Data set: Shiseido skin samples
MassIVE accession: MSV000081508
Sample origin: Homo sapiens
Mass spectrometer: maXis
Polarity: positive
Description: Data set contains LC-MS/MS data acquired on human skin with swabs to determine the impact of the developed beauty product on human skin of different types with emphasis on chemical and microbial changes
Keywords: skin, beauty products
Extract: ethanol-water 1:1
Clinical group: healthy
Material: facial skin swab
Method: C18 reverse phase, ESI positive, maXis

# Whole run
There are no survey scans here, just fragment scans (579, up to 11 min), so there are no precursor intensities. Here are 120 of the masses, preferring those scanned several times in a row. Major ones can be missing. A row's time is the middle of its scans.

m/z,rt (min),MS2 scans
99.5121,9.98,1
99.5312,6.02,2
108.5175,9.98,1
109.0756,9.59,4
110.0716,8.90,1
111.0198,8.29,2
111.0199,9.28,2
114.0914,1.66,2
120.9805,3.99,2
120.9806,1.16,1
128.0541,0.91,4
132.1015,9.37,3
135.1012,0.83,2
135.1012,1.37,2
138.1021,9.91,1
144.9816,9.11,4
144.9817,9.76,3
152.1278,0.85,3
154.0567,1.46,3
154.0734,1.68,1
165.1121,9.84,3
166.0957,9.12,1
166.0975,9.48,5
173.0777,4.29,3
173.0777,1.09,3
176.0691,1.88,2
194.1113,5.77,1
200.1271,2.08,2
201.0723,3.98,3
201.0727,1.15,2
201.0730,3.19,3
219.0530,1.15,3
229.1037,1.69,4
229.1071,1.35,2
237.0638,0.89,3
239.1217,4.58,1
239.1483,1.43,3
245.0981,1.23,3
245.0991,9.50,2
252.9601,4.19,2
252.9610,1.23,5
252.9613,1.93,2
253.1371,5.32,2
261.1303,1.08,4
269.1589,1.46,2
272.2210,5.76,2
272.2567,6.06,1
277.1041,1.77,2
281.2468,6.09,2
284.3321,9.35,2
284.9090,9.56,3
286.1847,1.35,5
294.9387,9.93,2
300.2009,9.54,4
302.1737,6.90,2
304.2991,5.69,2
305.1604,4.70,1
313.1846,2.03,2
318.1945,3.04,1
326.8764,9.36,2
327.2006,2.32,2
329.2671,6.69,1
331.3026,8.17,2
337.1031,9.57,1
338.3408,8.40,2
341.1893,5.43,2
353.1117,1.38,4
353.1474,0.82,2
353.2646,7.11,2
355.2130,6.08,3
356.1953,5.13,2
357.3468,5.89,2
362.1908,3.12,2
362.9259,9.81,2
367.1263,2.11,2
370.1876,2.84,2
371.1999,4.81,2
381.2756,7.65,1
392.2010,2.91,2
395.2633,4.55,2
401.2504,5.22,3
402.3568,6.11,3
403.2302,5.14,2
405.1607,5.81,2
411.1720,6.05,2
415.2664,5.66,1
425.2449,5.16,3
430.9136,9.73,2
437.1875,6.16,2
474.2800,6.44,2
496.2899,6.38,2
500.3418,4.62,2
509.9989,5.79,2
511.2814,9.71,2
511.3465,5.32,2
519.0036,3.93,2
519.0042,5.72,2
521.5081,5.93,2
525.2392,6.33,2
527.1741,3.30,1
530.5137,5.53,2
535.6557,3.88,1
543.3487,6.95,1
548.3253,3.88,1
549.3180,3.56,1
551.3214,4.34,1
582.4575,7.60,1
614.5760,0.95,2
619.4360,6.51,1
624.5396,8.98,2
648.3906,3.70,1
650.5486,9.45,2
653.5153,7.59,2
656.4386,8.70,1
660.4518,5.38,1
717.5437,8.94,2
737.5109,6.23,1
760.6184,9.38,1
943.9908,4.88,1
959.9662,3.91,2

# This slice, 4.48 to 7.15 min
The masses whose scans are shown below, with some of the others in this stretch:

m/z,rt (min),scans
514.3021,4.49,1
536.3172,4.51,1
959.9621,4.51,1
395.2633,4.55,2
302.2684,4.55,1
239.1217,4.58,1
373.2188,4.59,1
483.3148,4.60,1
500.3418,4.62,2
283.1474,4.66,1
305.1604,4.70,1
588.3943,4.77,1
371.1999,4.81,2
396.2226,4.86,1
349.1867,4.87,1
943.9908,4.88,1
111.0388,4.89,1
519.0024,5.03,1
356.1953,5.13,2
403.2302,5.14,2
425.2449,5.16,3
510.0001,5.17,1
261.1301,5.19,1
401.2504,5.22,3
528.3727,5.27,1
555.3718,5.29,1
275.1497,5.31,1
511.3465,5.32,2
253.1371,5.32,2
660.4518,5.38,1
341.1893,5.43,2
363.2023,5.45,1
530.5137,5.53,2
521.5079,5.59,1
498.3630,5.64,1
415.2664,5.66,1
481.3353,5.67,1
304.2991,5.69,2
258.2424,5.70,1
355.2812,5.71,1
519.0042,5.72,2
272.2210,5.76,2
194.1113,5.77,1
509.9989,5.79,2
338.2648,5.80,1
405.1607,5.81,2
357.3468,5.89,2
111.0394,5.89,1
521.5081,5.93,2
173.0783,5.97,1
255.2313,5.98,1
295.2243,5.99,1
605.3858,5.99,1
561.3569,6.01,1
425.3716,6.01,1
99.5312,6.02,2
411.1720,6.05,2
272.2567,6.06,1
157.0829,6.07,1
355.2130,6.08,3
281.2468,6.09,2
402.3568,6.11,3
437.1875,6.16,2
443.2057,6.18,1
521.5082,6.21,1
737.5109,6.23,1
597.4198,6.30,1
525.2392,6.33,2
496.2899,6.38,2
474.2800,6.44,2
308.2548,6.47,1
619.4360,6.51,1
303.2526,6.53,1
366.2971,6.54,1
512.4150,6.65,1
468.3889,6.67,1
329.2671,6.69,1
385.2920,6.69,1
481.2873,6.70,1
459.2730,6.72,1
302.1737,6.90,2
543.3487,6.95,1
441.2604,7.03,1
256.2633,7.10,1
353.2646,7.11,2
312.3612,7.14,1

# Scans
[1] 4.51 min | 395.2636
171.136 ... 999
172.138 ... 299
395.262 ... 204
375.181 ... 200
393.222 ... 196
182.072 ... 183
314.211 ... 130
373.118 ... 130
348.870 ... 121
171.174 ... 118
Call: Tentative composition C20H35N4O4+. This scan alone may not settle the call.

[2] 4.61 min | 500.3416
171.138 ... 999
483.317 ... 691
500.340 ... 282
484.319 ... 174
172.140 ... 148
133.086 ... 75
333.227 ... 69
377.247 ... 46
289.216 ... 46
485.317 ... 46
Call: Tentative composition C23H50NO10+.
Fragment ions:
- m/z 133.086 C6H13O3+
- m/z 171.138 C10H19O2+
- m/z 483.317 C23H47O10+ loss of NH3
- m/z 500.340 precursor

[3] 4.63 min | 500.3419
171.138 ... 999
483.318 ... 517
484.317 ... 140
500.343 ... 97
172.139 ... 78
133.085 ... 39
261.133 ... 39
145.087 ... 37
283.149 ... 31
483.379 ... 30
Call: Tentative composition C23H50NO10+.
Fragment ions:
- m/z 171.138 C10H19O2+
- m/z 483.318 C23H47O10+ loss of NH3
- m/z 484.317 C22H46NO10+ loss of CH4
- m/z 500.343 precursor

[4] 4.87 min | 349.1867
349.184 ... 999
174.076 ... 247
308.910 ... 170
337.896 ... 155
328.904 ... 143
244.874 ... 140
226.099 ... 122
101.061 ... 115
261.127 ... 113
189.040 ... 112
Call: No confident match or formula.

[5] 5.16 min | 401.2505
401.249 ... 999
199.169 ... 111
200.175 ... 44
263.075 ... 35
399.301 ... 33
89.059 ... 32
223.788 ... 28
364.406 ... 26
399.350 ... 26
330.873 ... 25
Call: Fragments with one fitting formula: 89.059 C4H9O2+. Commonly read as 89.059 (polyethylene glycol unit), though other structures fit.

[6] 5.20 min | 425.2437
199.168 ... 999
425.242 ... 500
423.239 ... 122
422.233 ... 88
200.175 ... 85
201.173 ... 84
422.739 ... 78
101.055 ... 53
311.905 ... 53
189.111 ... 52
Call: Formula candidates: C25H33N2O4+ 0.09.

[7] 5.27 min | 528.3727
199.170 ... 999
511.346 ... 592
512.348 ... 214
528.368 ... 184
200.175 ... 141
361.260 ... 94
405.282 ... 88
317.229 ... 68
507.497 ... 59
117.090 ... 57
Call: Tentative composition C25H54NO10+.
Fragment ions:
- m/z 117.090 C6H13O2+
- m/z 199.170 C12H23O2+
- m/z 511.346 C25H51O10+ loss of NH3

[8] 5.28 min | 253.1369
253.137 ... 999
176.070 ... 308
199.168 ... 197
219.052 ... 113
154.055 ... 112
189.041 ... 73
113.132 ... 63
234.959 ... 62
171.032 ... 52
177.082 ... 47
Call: Fragments with one fitting formula: 113.132 C8H17+.

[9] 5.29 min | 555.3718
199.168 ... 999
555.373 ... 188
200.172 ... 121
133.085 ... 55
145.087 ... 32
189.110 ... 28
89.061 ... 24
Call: Formula candidates: C31H55O6S+ 0.13; C34H51O6+ 0.10.

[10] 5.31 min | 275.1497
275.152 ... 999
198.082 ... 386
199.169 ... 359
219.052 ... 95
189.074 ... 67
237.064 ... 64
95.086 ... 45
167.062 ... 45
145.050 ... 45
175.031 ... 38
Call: Neutral losses: C6H12O6 to 95.086. Fragments with one fitting formula: 95.086 C7H11+.

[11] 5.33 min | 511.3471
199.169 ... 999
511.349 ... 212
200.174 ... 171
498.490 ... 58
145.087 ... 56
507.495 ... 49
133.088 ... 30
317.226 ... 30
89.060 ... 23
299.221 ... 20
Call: Tentative composition C25H51O10+.
Structure candidates for C25H50O10 [M+H]+, most likely first:
- CCCCCCCCCC(=O)OCCOCCOCC(O)COCCOCCOCCOCCO (in silico) (0.11)
- not listed (0.89)
Fragment ions:
- m/z 145.087 C7H13O3+
- m/z 199.169 C12H23O2+
- m/z 511.349 precursor

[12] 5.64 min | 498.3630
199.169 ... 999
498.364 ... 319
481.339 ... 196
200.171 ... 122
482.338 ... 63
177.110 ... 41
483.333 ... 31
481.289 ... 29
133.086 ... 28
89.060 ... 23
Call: [M+NH4]+ of C24H48O9; best candidate, uncertain: CCCCCCCCCC(=O)OCCOCCOCCOCCOCCOCCOCCO. Likely class: Fatty Acyls.
Structure candidates for C24H48O9 [M+NH4]+, most likely first:
- CCCCCCCCCC(=O)OCCOCCOCCOCCOCCOCCOCCO (0.70)
- not listed (0.30)
Fragment ions:
- m/z 177.110 C8H17O4+
- m/z 199.169 C12H23O2+
- m/z 481.339 C24H49O9+ loss of NH3
- m/z 482.338 C23H48NO9+ loss of CH4
- m/z 498.364 precursor

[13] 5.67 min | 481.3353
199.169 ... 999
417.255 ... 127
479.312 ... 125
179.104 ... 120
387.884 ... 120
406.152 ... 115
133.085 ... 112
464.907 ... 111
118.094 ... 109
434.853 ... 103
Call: Elutes with scan 12, and the two masses fit one molecule, C24H48O9, as [M+NH4]+ there and [M+H]+ here. The ion is then C24H49O9+.
Fragment ions:
- m/z 133.085 C6H13O3+
- m/z 199.169 C12H23O2+

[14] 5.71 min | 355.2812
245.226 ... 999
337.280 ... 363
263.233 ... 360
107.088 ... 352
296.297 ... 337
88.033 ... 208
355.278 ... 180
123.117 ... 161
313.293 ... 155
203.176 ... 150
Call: A weak lead: MG 18:2, C21H38O4, [M+H]+. Some main peaks are unassigned, so the spectrum may be mixed.

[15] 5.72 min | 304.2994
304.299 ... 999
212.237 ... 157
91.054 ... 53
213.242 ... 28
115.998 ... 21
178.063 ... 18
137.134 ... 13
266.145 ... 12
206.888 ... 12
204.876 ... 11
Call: Likely Benzododecinium, CCCCCCCCCCCC[N+](C)(C)Cc1ccccc1 or a close isomer (C21H38N, [M]+). Likely class: Benzene and substituted derivatives. This scan alone may not settle the call.
Fragment ions:
- m/z 91.054 C7H7+
- m/z 137.134 C10H17+ loss of C11H21N
- m/z 212.237 C14H30N+ loss of C7H8
- m/z 304.299 precursor

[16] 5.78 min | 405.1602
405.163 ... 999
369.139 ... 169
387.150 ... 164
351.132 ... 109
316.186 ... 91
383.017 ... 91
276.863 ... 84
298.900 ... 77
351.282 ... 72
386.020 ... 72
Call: Neutral losses: H2O to 387.150, 2 H2O to 369.139, 3 H2O to 351.132.

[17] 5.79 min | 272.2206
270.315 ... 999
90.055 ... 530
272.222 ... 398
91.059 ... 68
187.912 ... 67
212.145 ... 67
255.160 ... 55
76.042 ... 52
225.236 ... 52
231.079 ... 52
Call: Tentative composition C15H30NO3+.

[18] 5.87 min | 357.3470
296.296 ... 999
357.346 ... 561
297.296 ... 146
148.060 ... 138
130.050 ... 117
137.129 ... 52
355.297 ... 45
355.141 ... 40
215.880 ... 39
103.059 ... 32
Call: C21H45N2O2+; most likely C21H44N2O2 as [M+H]+. No structure assigned. This scan alone may not settle the call.
Structure candidates for C21H44N2O2 [M+H]+, most likely first:
- 3-(hexadecanoylamino)-N,N-dimethylpropan-1-amine oxide, CCCCCCCCCCCCCCCC(=O)NCCC[N+](C)(C)[O-] (0.39)
- not listed (0.61)
Fragment ions:
- m/z 296.296 C19H38NO+ loss of C2H7NO
- m/z 357.346 precursor

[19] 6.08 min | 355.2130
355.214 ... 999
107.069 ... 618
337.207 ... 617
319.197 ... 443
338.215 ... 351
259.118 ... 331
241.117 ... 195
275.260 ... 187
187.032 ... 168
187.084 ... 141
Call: Tentative composition C16H35O6S+. This scan alone may not settle the call.

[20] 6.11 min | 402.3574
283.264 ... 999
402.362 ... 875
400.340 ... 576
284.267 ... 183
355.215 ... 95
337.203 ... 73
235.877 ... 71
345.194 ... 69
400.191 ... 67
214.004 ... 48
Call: Tentatively 2-hexadecanoyloxyethyl-bis(2-hydroxyethyl)-methylazanium, CCCCCCCCCCCCCCCC(=O)OCC[N+](C)(CCO)CCO or a related isomer (C23H48NO4, [M]+). This scan alone may not settle the call.
Fragment ions:
- m/z 283.264 C18H35O2+ loss of C5H13NO2
- m/z 402.362 precursor

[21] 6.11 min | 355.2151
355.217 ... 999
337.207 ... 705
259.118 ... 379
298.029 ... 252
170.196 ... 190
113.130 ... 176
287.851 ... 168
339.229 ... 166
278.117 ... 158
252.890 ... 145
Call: Tentative composition C16H35O6S+. This scan alone may not settle the call.

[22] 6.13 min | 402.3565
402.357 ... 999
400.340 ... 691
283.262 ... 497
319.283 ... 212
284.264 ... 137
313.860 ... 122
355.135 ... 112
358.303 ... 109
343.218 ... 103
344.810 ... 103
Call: Ion formula C23H48NO4+; adduct and structure open. This scan alone may not settle the call.

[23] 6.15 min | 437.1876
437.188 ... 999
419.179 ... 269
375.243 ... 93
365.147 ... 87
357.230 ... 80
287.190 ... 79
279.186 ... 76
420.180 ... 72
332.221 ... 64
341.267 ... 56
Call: Neutral losses: H2O to 419.179, SO3 to 357.230.

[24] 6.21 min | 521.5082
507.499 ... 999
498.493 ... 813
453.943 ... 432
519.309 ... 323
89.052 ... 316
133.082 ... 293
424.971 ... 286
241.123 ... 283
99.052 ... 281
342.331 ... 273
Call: No confident match or formula.

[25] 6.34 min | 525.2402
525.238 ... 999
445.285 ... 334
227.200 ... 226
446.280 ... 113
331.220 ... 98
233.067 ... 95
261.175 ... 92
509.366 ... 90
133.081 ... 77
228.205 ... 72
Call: Neutral losses: SO3 to 445.285.

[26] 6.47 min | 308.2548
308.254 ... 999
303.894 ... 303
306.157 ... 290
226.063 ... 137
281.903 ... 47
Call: Tentative composition C17H35NNaO2+. This ion alone may not settle the call.

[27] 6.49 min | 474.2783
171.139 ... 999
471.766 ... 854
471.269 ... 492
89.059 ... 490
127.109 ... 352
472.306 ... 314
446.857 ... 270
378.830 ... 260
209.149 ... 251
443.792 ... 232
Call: Fragments with one fitting formula: 89.059 C4H9O2+. Commonly read as 89.059 (polyethylene glycol unit), though other structures fit.

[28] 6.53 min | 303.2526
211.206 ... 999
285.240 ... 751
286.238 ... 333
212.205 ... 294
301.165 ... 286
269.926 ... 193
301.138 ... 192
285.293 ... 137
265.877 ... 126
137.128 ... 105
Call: A weak lead: MG 14:0, C17H34O4, [M+H]+.

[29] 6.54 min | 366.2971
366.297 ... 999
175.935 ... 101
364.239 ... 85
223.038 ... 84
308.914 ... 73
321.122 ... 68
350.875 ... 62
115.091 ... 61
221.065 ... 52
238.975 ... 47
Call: Tentative composition C20H41NNaO3+. This ion alone may not settle the call.

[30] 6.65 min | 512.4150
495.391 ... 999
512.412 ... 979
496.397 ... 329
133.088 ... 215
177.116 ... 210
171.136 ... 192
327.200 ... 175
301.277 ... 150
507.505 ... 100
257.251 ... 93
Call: Ion formula C26H58NO8+; adduct and structure open. This scan alone may not settle the call.
Fragment ions:
- m/z 133.088 C6H13O3+
- m/z 171.136 C10H19O2+
- m/z 327.200 C14H31O8+ loss of C12H27N
- m/z 495.391 C26H55O8+ loss of NH3
- m/z 512.412 precursor

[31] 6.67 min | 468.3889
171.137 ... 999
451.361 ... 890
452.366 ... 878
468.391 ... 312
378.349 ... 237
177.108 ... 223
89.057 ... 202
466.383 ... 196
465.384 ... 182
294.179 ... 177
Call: Tentative composition C24H54NO7+. This scan alone may not settle the call.

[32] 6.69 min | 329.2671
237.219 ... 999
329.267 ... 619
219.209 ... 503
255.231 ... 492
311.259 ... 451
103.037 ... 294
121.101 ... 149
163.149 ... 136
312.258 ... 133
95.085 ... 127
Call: A weak lead: MG 16:1, C19H36O4, [M+H]+. This scan alone may not settle the call.
Fragment ions:
- m/z 95.085 C7H11+
- m/z 121.101 C9H13+
- m/z 163.149 C12H19+
- m/z 219.209 C16H27+
- m/z 237.219 C16H29O+ loss of C3H8O3
- m/z 255.231 C16H31O2+ loss of C3H6O2
- m/z 311.259 C19H35O3+ loss of H2O
- m/z 329.267 precursor

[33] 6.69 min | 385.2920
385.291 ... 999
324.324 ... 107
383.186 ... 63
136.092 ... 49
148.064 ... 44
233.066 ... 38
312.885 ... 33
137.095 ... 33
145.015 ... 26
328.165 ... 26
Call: Ion formula C20H42NaO5+; adduct and structure open. This ion alone may not settle the call.

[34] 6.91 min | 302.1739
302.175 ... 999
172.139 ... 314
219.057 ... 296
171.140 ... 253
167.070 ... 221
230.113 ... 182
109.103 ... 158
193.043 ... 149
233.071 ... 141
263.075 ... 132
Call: Fragments with one fitting formula: 171.140 C10H19O2+, 109.103 C8H13+.

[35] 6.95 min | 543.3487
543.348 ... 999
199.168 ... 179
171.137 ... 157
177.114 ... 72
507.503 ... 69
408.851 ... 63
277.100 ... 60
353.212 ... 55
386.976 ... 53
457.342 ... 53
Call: No confident match or formula.

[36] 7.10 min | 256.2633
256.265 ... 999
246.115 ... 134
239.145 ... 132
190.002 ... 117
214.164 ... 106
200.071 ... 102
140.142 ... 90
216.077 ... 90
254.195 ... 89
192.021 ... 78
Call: Tentative composition C16H34NO+. This scan alone may not settle the call.

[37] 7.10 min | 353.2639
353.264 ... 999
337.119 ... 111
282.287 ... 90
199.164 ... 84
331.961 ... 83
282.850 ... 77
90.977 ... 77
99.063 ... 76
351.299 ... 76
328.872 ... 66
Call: Ion formula C19H38NaO4+; adduct and structure open. This ion alone may not settle the call.

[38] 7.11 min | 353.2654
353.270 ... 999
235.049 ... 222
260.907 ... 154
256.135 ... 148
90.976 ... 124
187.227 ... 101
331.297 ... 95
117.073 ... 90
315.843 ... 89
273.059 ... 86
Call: Tentative composition C19H38NaO4+. This ion alone may not settle the call.

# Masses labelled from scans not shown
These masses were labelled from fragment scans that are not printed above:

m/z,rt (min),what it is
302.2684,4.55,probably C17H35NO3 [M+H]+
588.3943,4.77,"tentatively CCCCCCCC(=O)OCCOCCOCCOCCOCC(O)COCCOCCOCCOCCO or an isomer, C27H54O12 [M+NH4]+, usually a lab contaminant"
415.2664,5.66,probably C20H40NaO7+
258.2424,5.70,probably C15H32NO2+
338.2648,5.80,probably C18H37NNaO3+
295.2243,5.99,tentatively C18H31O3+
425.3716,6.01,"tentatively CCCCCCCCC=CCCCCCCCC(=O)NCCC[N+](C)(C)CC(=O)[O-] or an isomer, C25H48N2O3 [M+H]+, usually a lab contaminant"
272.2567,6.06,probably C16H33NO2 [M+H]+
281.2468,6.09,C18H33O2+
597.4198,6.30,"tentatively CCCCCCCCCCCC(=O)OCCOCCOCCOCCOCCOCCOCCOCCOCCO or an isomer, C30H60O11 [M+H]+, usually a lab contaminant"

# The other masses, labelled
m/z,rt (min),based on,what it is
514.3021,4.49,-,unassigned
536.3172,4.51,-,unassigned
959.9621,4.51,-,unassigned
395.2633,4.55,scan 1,tentatively C20H35N4O4+
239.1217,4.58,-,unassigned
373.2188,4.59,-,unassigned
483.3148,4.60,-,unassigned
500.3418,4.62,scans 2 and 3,tentatively C23H50NO10+
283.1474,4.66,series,"probably a PEG-type polymer or detergent, one of a series with steps of C2H4O"
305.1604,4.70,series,"probably a PEG-type polymer or detergent, one of a series with steps of C2H4O"
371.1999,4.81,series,"probably a PEG-type polymer or detergent, one of a series with steps of C2H4O"
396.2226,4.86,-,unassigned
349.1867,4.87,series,"probably a PEG-type polymer or detergent, one of a series with steps of C2H4O"
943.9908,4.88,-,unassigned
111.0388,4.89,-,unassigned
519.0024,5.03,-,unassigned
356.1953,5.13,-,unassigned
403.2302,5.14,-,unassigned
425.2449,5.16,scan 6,unassigned
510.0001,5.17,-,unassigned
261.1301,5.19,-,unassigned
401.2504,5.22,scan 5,unassigned
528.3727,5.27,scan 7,tentatively C25H54NO10+
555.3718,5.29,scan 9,unassigned
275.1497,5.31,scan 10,unassigned
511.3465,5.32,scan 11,tentatively C25H51O10+
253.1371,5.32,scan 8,unassigned
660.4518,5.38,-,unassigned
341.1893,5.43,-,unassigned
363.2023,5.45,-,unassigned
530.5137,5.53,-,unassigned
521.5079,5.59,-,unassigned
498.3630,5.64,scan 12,"tentatively CCCCCCCCCC(=O)OCCOCCOCCOCCOCCOCCOCCO, C24H48O9 [M+NH4]+, usually a lab contaminant"
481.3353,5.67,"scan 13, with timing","probably [M+H]+ of the molecule that gives 498.3630 (tentatively CCCCCCCCCC(=O)OCCOCCOCCOCCOCCOCCOCCO), usually a lab contaminant"
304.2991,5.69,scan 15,"likely Benzododecinium or an isomer, C21H38N [M]+, usually a lab contaminant"
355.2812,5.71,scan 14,"tentatively MG 18:2, C21H38O4 [M+H]+ (the spectrum may be mixed)"
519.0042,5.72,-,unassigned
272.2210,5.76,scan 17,tentatively C15H30NO3+
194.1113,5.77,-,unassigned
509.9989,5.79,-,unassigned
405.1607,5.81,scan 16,unassigned
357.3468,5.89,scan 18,probably C21H44N2O2 [M+H]+
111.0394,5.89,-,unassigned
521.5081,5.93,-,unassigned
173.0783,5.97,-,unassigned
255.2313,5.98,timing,probably [M+H-NH3]+ of the molecule that gives 272.2567 (C16H33NO2)
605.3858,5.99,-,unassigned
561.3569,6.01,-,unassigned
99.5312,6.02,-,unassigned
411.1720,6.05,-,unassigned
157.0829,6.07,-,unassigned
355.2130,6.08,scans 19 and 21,tentatively C16H35O6S+
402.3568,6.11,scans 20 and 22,"tentatively 2-hexadecanoyloxyethyl-bis(2-hydroxyethyl)-methylazanium or an isomer, C23H48NO4 [M]+, usually a lab contaminant"
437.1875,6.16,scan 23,unassigned
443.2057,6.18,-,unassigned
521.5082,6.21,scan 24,unassigned
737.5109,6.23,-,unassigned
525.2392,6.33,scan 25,unassigned
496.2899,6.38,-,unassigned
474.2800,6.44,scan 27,unassigned
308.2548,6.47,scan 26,tentatively C17H35NNaO2+
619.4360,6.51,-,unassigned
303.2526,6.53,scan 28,"tentatively MG 14:0, C17H34O4 [M+H]+"
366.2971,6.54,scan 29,tentatively C20H41NNaO3+
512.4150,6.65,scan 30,probably C26H58NO8+
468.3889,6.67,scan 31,tentatively C24H54NO7+
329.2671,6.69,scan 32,"tentatively MG 16:1, C19H36O4 [M+H]+"
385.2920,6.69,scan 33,probably C20H42NaO5+
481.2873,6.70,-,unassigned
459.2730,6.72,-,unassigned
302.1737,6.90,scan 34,unassigned
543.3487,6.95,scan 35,unassigned
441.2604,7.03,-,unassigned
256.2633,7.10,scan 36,tentatively C16H34NO+
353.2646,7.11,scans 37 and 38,probably C19H38NaO4+
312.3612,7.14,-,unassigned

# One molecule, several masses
- At 5.64 min, 2 masses probably come from one molecule, tentatively CCCCCCCCCC(=O)OCCOCCOCCOCCOCCOCCOCCO (C24H48O9), usually a lab contaminant: 498.3630 [M+NH4]+ and 481.3353 [M+H]+.
- At 6.06 min, 2 masses probably come from one molecule, C16H33NO2: 272.2567 [M+H]+ and 255.2313 [M+H-NH3]+.